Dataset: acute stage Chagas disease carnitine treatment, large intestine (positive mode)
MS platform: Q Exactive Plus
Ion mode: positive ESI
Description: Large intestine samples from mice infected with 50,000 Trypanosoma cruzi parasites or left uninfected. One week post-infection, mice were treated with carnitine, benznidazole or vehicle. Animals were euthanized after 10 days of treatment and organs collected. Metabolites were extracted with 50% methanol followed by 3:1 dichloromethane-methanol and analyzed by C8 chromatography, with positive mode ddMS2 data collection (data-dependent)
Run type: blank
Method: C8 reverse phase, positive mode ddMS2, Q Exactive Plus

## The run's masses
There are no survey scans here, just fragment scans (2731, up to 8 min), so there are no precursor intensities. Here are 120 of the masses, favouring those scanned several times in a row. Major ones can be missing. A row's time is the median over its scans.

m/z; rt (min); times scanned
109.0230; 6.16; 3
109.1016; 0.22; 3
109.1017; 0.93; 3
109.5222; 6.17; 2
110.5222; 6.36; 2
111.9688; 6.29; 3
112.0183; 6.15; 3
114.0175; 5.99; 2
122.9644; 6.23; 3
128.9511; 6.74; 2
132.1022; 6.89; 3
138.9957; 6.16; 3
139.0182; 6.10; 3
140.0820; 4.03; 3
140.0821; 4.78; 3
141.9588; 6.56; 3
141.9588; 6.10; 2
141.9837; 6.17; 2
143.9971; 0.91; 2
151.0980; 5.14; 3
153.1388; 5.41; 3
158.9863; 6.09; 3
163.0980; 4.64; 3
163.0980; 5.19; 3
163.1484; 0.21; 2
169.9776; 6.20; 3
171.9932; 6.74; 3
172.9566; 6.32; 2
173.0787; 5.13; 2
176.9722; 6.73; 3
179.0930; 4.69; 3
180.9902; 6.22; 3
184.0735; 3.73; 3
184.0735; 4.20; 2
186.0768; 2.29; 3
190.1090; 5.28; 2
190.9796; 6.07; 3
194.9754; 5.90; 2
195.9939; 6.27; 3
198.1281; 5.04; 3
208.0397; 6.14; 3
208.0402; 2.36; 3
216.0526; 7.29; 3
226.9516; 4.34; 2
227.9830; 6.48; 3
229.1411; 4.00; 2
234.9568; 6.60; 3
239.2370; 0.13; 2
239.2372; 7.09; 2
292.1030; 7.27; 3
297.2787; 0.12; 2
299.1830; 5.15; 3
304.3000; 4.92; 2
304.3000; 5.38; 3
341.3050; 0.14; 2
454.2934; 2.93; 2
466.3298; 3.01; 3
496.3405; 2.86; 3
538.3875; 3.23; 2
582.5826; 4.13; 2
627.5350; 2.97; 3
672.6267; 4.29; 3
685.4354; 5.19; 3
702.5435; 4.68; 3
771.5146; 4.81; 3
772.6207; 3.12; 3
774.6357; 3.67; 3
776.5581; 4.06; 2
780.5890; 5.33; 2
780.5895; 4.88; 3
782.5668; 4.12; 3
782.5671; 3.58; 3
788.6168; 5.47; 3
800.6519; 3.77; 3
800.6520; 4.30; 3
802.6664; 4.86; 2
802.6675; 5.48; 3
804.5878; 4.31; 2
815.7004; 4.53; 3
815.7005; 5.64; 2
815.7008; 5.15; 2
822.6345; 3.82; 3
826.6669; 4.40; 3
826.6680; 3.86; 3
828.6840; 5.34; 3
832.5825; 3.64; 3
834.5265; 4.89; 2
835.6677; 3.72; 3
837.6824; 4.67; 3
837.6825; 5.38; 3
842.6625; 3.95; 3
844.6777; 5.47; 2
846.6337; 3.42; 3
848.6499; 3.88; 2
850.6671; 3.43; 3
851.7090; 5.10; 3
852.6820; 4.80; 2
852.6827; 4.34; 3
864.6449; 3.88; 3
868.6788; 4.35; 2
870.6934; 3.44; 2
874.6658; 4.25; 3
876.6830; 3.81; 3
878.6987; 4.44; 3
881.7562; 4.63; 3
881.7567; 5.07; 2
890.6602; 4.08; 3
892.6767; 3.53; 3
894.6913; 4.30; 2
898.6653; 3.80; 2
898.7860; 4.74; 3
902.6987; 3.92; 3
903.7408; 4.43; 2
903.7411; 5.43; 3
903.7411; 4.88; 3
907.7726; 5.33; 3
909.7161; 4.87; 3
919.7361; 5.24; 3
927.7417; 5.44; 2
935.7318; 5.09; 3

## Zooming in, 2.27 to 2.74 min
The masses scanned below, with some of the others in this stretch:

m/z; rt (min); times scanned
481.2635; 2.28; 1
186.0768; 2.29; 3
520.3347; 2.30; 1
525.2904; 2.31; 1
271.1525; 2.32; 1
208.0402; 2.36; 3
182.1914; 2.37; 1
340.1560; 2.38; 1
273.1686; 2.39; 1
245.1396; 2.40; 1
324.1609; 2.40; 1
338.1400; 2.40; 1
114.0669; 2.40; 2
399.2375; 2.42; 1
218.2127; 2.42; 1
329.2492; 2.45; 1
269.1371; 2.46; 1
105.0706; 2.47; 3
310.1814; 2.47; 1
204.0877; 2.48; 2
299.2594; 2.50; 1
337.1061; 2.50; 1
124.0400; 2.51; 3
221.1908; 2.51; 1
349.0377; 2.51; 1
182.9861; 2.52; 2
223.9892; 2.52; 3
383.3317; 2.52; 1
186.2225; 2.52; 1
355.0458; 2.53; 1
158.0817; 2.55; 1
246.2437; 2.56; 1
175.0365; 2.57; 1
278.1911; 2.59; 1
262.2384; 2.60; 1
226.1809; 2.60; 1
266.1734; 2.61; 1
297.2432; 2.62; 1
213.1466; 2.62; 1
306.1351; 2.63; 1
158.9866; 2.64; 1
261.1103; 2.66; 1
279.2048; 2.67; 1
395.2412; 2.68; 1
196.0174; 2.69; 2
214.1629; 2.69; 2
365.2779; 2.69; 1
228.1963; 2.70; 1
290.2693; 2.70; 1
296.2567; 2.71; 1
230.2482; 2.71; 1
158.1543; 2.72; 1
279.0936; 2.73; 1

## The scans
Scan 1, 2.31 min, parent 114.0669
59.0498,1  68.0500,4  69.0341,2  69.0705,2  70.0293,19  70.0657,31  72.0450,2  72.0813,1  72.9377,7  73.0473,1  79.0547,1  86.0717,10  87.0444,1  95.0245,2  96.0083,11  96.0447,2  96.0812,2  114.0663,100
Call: Tentative composition C4H8N3O+.

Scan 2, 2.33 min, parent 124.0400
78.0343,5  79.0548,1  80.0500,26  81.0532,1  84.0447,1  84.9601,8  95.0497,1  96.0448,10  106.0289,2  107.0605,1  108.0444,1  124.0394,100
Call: [M+H]+ of C6H5NO2; probably nicotinic acid, O=C(O)c1cccnc1 or a near isomer. Likely class: Pyridines and derivatives.
Structure candidates for C6H5NO2 [M+H]+, most likely first:
  nicotinic acid, O=C(O)c1cccnc1, p=45%
  something else, p=55%
Peak assignments:
  m/z 78.0343 C5H4N+ loss of CH2O2
  m/z 80.0500 C5H6N+ loss of CO2
  m/z 96.0448 C5H6NO+ loss of CO
  m/z 106.0289 C6H4NO+ loss of H2O
  m/z 124.0394 precursor

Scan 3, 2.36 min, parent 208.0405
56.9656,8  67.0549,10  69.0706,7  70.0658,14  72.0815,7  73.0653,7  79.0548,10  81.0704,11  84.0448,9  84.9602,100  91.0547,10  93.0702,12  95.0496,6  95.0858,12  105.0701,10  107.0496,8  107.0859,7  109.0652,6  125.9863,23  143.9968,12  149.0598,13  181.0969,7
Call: Fragments with one fitting formula: 84.0448 C4H6NO+, 73.0653 C4H9O+, 72.0815 C4H10N+, 70.0658 C4H8N+. Formula: undetermined. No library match.

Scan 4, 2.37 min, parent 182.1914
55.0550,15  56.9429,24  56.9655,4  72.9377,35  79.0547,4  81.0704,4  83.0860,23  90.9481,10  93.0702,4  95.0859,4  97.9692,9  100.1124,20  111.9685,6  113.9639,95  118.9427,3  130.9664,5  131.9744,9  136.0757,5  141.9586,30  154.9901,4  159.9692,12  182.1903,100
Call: Ion formula C12H24N+; adduct and structure open. Some main peaks are unassigned, so the spectrum may be mixed.

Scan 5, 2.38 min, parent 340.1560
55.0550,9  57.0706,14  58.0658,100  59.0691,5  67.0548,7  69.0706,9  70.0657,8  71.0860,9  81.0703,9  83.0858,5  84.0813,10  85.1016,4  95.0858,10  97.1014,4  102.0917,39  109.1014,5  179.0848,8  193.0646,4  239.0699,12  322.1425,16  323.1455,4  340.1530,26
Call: Fragments with one fitting formula: 109.1014 C8H13+, 102.0917 C5H12NO+, 95.0858 C7H11+, 84.0813 C5H10N+, 83.0858 C6H11+, 81.0703 C6H9+, 71.0860 C5H11+, 70.0657 C4H8N+, 69.0706 C5H9+, 67.0548 C5H7+. Formula: undetermined. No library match.

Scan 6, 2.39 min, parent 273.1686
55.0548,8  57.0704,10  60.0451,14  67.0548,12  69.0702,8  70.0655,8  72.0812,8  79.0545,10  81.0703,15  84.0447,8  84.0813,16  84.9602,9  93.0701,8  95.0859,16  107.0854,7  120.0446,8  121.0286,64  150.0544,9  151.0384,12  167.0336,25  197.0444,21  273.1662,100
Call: Fragments with one fitting formula: 107.0854 C8H11+, 95.0859 C7H11+, 93.0701 C7H9+, 84.0813 C5H10N+, 84.0447 C4H6NO+, 81.0703 C6H9+, 79.0545 C6H7+, 72.0812 C4H10N+, 70.0655 C4H8N+, 69.0702 C5H9+, 67.0548 C5H7+, 57.0704 C4H9+, 55.0548 C4H7+. Often a marker: 84.0813 (lysine or pipecolate immonium); isomers are possible. Formula: undetermined. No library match.

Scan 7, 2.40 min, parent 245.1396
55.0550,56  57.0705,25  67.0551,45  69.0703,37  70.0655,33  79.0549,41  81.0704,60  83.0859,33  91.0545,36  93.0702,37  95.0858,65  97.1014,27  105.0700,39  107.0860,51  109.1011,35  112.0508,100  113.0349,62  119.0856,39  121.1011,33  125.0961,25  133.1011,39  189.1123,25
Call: Precursor loses C6H10O5 to 83.0859. Fragments with one fitting formula: 125.0961 C8H13O+, 112.0508 C4H6N3O+, 109.1011 C8H13+, 107.0860 C8H11+, 97.1014 C7H13+, 95.0858 C7H11+, 93.0702 C7H9+, 83.0859 C6H11+, 81.0704 C6H9+, 79.0549 C6H7+, 70.0655 C4H8N+, 69.0703 C5H9+, 57.0705 C4H9+. Often a marker: 70.0655 (proline immonium); isomers are possible. Formula: undetermined. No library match.

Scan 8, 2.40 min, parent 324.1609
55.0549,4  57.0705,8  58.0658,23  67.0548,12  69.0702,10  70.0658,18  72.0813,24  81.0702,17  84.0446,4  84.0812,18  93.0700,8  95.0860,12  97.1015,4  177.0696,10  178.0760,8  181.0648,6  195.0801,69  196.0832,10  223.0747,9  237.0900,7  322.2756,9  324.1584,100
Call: C20H22NO3+; most likely C20H21NO3 as [M+H]+. No structure assigned. This scan alone may not settle the call.
Peak assignments:
  m/z 55.0549 C4H7+
  m/z 57.0705 C4H9+
  m/z 58.0658 C3H8N+
  m/z 67.0548 C5H7+
  m/z 69.0702 C5H9+
  m/z 70.0658 C4H8N+
  m/z 72.0813 C4H10N+
  m/z 81.0702 C6H9+
  m/z 84.0446 C4H6NO+
  m/z 84.0812 C5H10N+
  m/z 93.0700 C7H9+
  m/z 95.0860 C7H11+
  m/z 97.1015 C7H13+
  m/z 177.0696 C14H9+
  m/z 181.0648 C13H9O+
  m/z 195.0801 C14H11O+
  m/z 324.1584 precursor

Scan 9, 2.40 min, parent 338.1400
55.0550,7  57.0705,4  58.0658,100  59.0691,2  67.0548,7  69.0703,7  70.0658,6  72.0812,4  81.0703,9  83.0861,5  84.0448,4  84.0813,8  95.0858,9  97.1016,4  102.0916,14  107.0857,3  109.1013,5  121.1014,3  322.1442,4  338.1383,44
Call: Fragments with one fitting formula: 102.0916 C5H12NO+, 95.0858 C7H11+, 84.0813 C5H10N+, 81.0703 C6H9+, 70.0658 C4H8N+, 69.0703 C5H9+, 67.0548 C5H7+, 58.0658 C3H8N+. Candidate ion formulas, none certain: C20H20NO4+ 0.34. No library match.

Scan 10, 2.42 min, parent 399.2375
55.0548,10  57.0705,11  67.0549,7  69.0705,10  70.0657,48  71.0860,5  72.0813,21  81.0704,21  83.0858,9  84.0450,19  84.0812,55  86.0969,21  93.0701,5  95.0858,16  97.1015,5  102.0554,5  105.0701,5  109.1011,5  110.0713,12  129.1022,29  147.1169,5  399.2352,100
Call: Fragments with one fitting formula: 147.1169 C11H15+, 129.1022 C6H13N2O+, 110.0713 C5H8N3+, 109.1011 C8H13+, 105.0701 C8H9+, 102.0554 C4H8NO2+, 97.1015 C7H13+, 95.0858 C7H11+, 93.0701 C7H9+, 86.0969 C5H12N+, 84.0812 C5H10N+, 84.0450 C4H6NO+, 83.0858 C6H11+, 81.0704 C6H9+, 72.0813 C4H10N+, 71.0860 C5H11+, 70.0657 C4H8N+, 69.0705 C5H9+, 67.0549 C5H7+, 57.0705 C4H9+, 55.0548 C4H7+. Often a marker: 110.0713 (histidine immonium), 86.0969 (leucine or isoleucine immonium), 84.0812 (lysine or pipecolate immonium); isomers are possible. Formula: undetermined. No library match.

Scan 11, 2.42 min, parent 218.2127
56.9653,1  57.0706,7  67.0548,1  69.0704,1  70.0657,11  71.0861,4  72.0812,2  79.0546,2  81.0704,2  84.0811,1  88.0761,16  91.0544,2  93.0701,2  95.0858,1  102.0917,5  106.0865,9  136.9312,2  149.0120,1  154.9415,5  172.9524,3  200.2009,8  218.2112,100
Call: [M+H]+ of C12H27NO2; best candidate, uncertain: 2-[2-hydroxyethyl(octyl)amino]ethanol, CCCCCCCCN(CCO)CCO. Likely class: Organonitrogen compounds.
Structure candidates, most likely first:
  2-[2-hydroxyethyl(octyl)amino]ethanol, CCCCCCCCN(CCO)CCO as [M+H]+, p=56%
  Dodecanoic acid, CCCCCCCCCCCC(=O)O as [M+NH4]+, p=7%
  something else, p=37%
Peak assignments:
  m/z 57.0706 C4H9+
  m/z 67.0548 C5H7+
  m/z 69.0704 C5H9+
  m/z 70.0657 C4H8N+
  m/z 71.0861 C5H11+
  m/z 72.0812 C4H10N+
  m/z 79.0546 C6H7+
  m/z 81.0704 C6H9+
  m/z 84.0811 C5H10N+
  m/z 88.0761 C4H10NO+
  m/z 93.0701 C7H9+
  m/z 95.0858 C7H11+
  m/z 102.0917 C5H12NO+
  m/z 106.0865 C4H12NO2+
  m/z 200.2009 C12H26NO+ loss of H2O
  m/z 218.2112 precursor

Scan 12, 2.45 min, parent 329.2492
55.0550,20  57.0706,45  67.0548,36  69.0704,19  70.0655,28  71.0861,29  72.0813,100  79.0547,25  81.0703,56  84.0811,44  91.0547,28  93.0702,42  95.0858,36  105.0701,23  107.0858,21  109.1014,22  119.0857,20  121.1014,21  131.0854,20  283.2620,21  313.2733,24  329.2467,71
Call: Fragments with one fitting formula: 131.0854 C10H11+, 119.0857 C9H11+, 109.1014 C8H13+, 107.0858 C8H11+, 105.0701 C8H9+, 95.0858 C7H11+, 93.0702 C7H9+, 91.0547 C7H7+, 84.0811 C5H10N+, 81.0703 C6H9+, 79.0547 C6H7+, 72.0813 C4H10N+, 71.0861 C5H11+, 70.0655 C4H8N+, 69.0704 C5H9+, 67.0548 C5H7+. Often a marker: 91.0547 (benzyl or tropylium), 84.0811 (lysine or pipecolate immonium), 70.0655 (proline immonium); isomers are possible. Formula: undetermined. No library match.

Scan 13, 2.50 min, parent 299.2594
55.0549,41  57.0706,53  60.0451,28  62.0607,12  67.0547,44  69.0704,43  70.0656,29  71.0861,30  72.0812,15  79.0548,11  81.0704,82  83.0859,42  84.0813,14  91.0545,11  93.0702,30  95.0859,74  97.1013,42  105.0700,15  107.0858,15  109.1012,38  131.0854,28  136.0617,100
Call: Fragments with one fitting formula: 109.1012 C8H13+, 97.1013 C7H13+, 95.0859 C7H11+, 93.0702 C7H9+, 91.0545 C7H7+, 84.0813 C5H10N+, 83.0859 C6H11+, 81.0704 C6H9+, 79.0548 C6H7+, 72.0812 C4H10N+, 71.0861 C5H11+, 70.0656 C4H8N+, 69.0704 C5H9+, 67.0547 C5H7+, 62.0607 C2H8NO+, 60.0451 C2H6NO+, 55.0549 C4H7+. Often a marker: 70.0656 (proline immonium); isomers are possible. Formula: undetermined. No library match.

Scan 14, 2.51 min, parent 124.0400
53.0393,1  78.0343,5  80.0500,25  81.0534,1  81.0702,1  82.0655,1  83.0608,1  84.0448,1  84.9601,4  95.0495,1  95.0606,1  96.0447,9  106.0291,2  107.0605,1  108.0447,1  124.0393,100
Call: Tentatively nicotinic acid, O=C(O)c1cccnc1 or a related isomer (C6H5NO2, [M+H]+). Likely class: Pyridines and derivatives.
Structure candidates for C6H5NO2 [M+H]+, most likely first:
  nicotinic acid, O=C(O)c1cccnc1, p=45%
  something else, p=55%
Peak assignments:
  m/z 78.0343 C5H4N+ loss of CH2O2
  m/z 80.0500 C5H6N+ loss of CO2
  m/z 96.0447 C5H6NO+ loss of CO
  m/z 106.0291 C6H4NO+ loss of H2O
  m/z 124.0393 precursor

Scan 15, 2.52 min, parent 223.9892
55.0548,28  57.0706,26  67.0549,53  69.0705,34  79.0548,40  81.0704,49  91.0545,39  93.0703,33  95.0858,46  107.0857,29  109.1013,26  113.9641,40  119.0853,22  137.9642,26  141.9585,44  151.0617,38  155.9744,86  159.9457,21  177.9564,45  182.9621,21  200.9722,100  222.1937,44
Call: Reads as inorganic or metal-containing ion. This scan alone may not settle the call.

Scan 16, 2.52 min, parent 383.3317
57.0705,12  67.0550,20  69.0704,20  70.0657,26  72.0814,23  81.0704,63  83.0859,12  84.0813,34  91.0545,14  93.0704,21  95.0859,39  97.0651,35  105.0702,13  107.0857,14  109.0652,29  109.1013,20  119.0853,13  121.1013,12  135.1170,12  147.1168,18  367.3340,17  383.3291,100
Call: Fragments with one fitting formula: 147.1168 C11H15+, 135.1170 C10H15+, 119.0853 C9H11+, 109.1013 C8H13+, 109.0652 C7H9O+, 107.0857 C8H11+, 105.0702 C8H9+, 97.0651 C6H9O+, 95.0859 C7H11+, 93.0704 C7H9+, 91.0545 C7H7+, 84.0813 C5H10N+, 83.0859 C6H11+, 81.0704 C6H9+, 72.0814 C4H10N+, 70.0657 C4H8N+, 69.0704 C5H9+, 57.0705 C4H9+. Often a marker: 91.0545 (benzyl or tropylium), 84.0813 (lysine or pipecolate immonium), 70.0657 (proline immonium); isomers are possible. Formula: undetermined. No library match.

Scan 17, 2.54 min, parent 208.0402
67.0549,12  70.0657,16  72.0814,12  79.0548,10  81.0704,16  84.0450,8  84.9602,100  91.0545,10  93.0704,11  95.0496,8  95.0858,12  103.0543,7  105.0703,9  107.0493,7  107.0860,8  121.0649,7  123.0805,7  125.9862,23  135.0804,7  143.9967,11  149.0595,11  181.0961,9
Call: Fragments with one fitting formula: 84.0450 C4H6NO+, 72.0814 C4H10N+, 70.0657 C4H8N+. Often a marker: 70.0657 (proline immonium); isomers are possible. Formula: undetermined. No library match.

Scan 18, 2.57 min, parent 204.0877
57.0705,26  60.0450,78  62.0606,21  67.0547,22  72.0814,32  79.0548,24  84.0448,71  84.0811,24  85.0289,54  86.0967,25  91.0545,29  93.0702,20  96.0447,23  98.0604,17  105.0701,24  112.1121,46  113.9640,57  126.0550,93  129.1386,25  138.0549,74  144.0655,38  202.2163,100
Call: C8H14NO5+; most likely C8H15NO6 as [M+H-H2O]+. No structure assigned. This scan alone may not settle the call.
Structure candidates, most likely first:
  N-acetylglucosamine, CC(=O)NC1C(O)OC(CO)C(O)C1O as [M+H-H2O]+, p=44%
  CC1=NC2C(O1)OC(CO)C(O)C2O as [M+H]+, p=5%
  N-Acetyl-D-Mannosamine, CC(=O)NC(C=O)C(O)C(O)C(O)CO as [M+H-H2O]+, p=4%
  N-Acetyl-glucopyranosylamine, CC(=O)NC1OC(CO)C(O)C(O)C1O as [M+H-H2O]+, p=4%
  2-Acetamidoglucal, CC(=O)NC1=COC(CO)C(O)C1O as [M+H]+, p=3%
  something else, p=40%
Peak assignments:
  m/z 57.0705 C4H9+
  m/z 60.0450 C2H6NO+
  m/z 62.0606 C2H8NO+
  m/z 67.0547 C5H7+
  m/z 72.0814 C4H10N+
  m/z 79.0548 C6H7+
  m/z 84.0448 C4H6NO+
  m/z 84.0811 C5H10N+
  m/z 85.0289 C4H5O2+
  m/z 86.0967 C5H12N+
  m/z 91.0545 C7H7+
  m/z 93.0702 C7H9+
  m/z 96.0447 C5H6NO+
  m/z 98.0604 C5H8NO+
  m/z 126.0550 C6H8NO2+ loss of C2H6O3
  m/z 138.0549 C7H8NO2+
  m/z 144.0655 C6H10NO3+ loss of C2H4O2

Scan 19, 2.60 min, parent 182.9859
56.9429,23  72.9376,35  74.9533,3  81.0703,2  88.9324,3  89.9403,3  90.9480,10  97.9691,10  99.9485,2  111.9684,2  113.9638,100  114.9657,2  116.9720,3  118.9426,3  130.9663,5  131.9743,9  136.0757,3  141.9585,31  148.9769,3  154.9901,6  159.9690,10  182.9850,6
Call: Reads as inorganic or metal-containing ion.

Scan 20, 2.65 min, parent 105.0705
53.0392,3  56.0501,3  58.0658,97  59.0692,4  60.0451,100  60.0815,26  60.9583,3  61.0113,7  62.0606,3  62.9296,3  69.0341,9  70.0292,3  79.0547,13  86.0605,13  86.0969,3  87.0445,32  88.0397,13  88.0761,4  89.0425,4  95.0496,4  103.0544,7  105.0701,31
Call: Fragments with one fitting formula: 103.0544 C8H7+, 79.0547 C6H7+. Formula: undetermined. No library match.

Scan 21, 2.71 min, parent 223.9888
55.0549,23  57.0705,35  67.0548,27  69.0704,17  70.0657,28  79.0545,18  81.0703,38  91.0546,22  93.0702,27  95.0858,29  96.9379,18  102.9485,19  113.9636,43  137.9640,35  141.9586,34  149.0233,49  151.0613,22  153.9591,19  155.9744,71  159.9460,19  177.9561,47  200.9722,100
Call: Reads as inorganic or metal-containing ion. This scan alone may not settle the call.

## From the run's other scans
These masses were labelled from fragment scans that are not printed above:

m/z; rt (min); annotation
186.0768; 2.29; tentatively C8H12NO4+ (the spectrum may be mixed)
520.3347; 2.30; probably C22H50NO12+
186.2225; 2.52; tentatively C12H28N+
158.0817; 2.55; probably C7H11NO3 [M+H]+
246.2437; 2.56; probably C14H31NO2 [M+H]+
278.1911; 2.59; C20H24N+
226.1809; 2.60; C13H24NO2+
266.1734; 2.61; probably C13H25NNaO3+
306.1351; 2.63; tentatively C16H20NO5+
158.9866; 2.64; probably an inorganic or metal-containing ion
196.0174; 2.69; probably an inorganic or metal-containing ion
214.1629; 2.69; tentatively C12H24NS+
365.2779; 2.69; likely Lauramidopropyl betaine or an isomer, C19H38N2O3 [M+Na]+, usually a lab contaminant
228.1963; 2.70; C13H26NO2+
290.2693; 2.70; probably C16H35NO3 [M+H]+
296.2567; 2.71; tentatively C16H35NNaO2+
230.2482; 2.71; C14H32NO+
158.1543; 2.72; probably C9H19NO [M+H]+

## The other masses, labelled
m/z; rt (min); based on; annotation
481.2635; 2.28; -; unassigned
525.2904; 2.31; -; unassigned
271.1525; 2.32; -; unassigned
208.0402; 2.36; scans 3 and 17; unassigned
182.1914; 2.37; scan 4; probably C12H24N+ (the spectrum may be mixed)
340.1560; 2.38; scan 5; unassigned
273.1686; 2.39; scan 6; unassigned
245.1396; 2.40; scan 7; unassigned
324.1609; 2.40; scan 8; probably C20H21NO3 [M+H]+
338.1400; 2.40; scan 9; unassigned
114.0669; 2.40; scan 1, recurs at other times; tentatively C4H8N3O+ (perhaps background, or a peak's tail)
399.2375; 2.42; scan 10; unassigned
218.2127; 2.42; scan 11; tentatively 2-[2-hydroxyethyl(octyl)amino]ethanol, C12H27NO2 [M+H]+, usually a lab contaminant
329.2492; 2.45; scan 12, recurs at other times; unassigned (perhaps background, or a peak's tail)
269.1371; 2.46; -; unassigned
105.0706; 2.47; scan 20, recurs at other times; unassigned (perhaps background, or a peak's tail)
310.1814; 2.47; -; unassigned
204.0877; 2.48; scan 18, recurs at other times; probably C8H15NO6 [M+H-H2O]+ (perhaps background, or a peak's tail)
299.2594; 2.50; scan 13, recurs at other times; unassigned (perhaps background, or a peak's tail)
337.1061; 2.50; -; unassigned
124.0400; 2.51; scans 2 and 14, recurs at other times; likely nicotinic acid or an isomer, C6H5NO2 [M+H]+ (perhaps background, or a peak's tail)
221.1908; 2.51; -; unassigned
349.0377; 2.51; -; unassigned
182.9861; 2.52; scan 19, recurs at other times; probably an inorganic or metal-containing ion (perhaps background, or a peak's tail)
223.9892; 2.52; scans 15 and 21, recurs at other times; probably an inorganic or metal-containing ion (perhaps background, or a peak's tail)
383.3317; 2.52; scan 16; unassigned
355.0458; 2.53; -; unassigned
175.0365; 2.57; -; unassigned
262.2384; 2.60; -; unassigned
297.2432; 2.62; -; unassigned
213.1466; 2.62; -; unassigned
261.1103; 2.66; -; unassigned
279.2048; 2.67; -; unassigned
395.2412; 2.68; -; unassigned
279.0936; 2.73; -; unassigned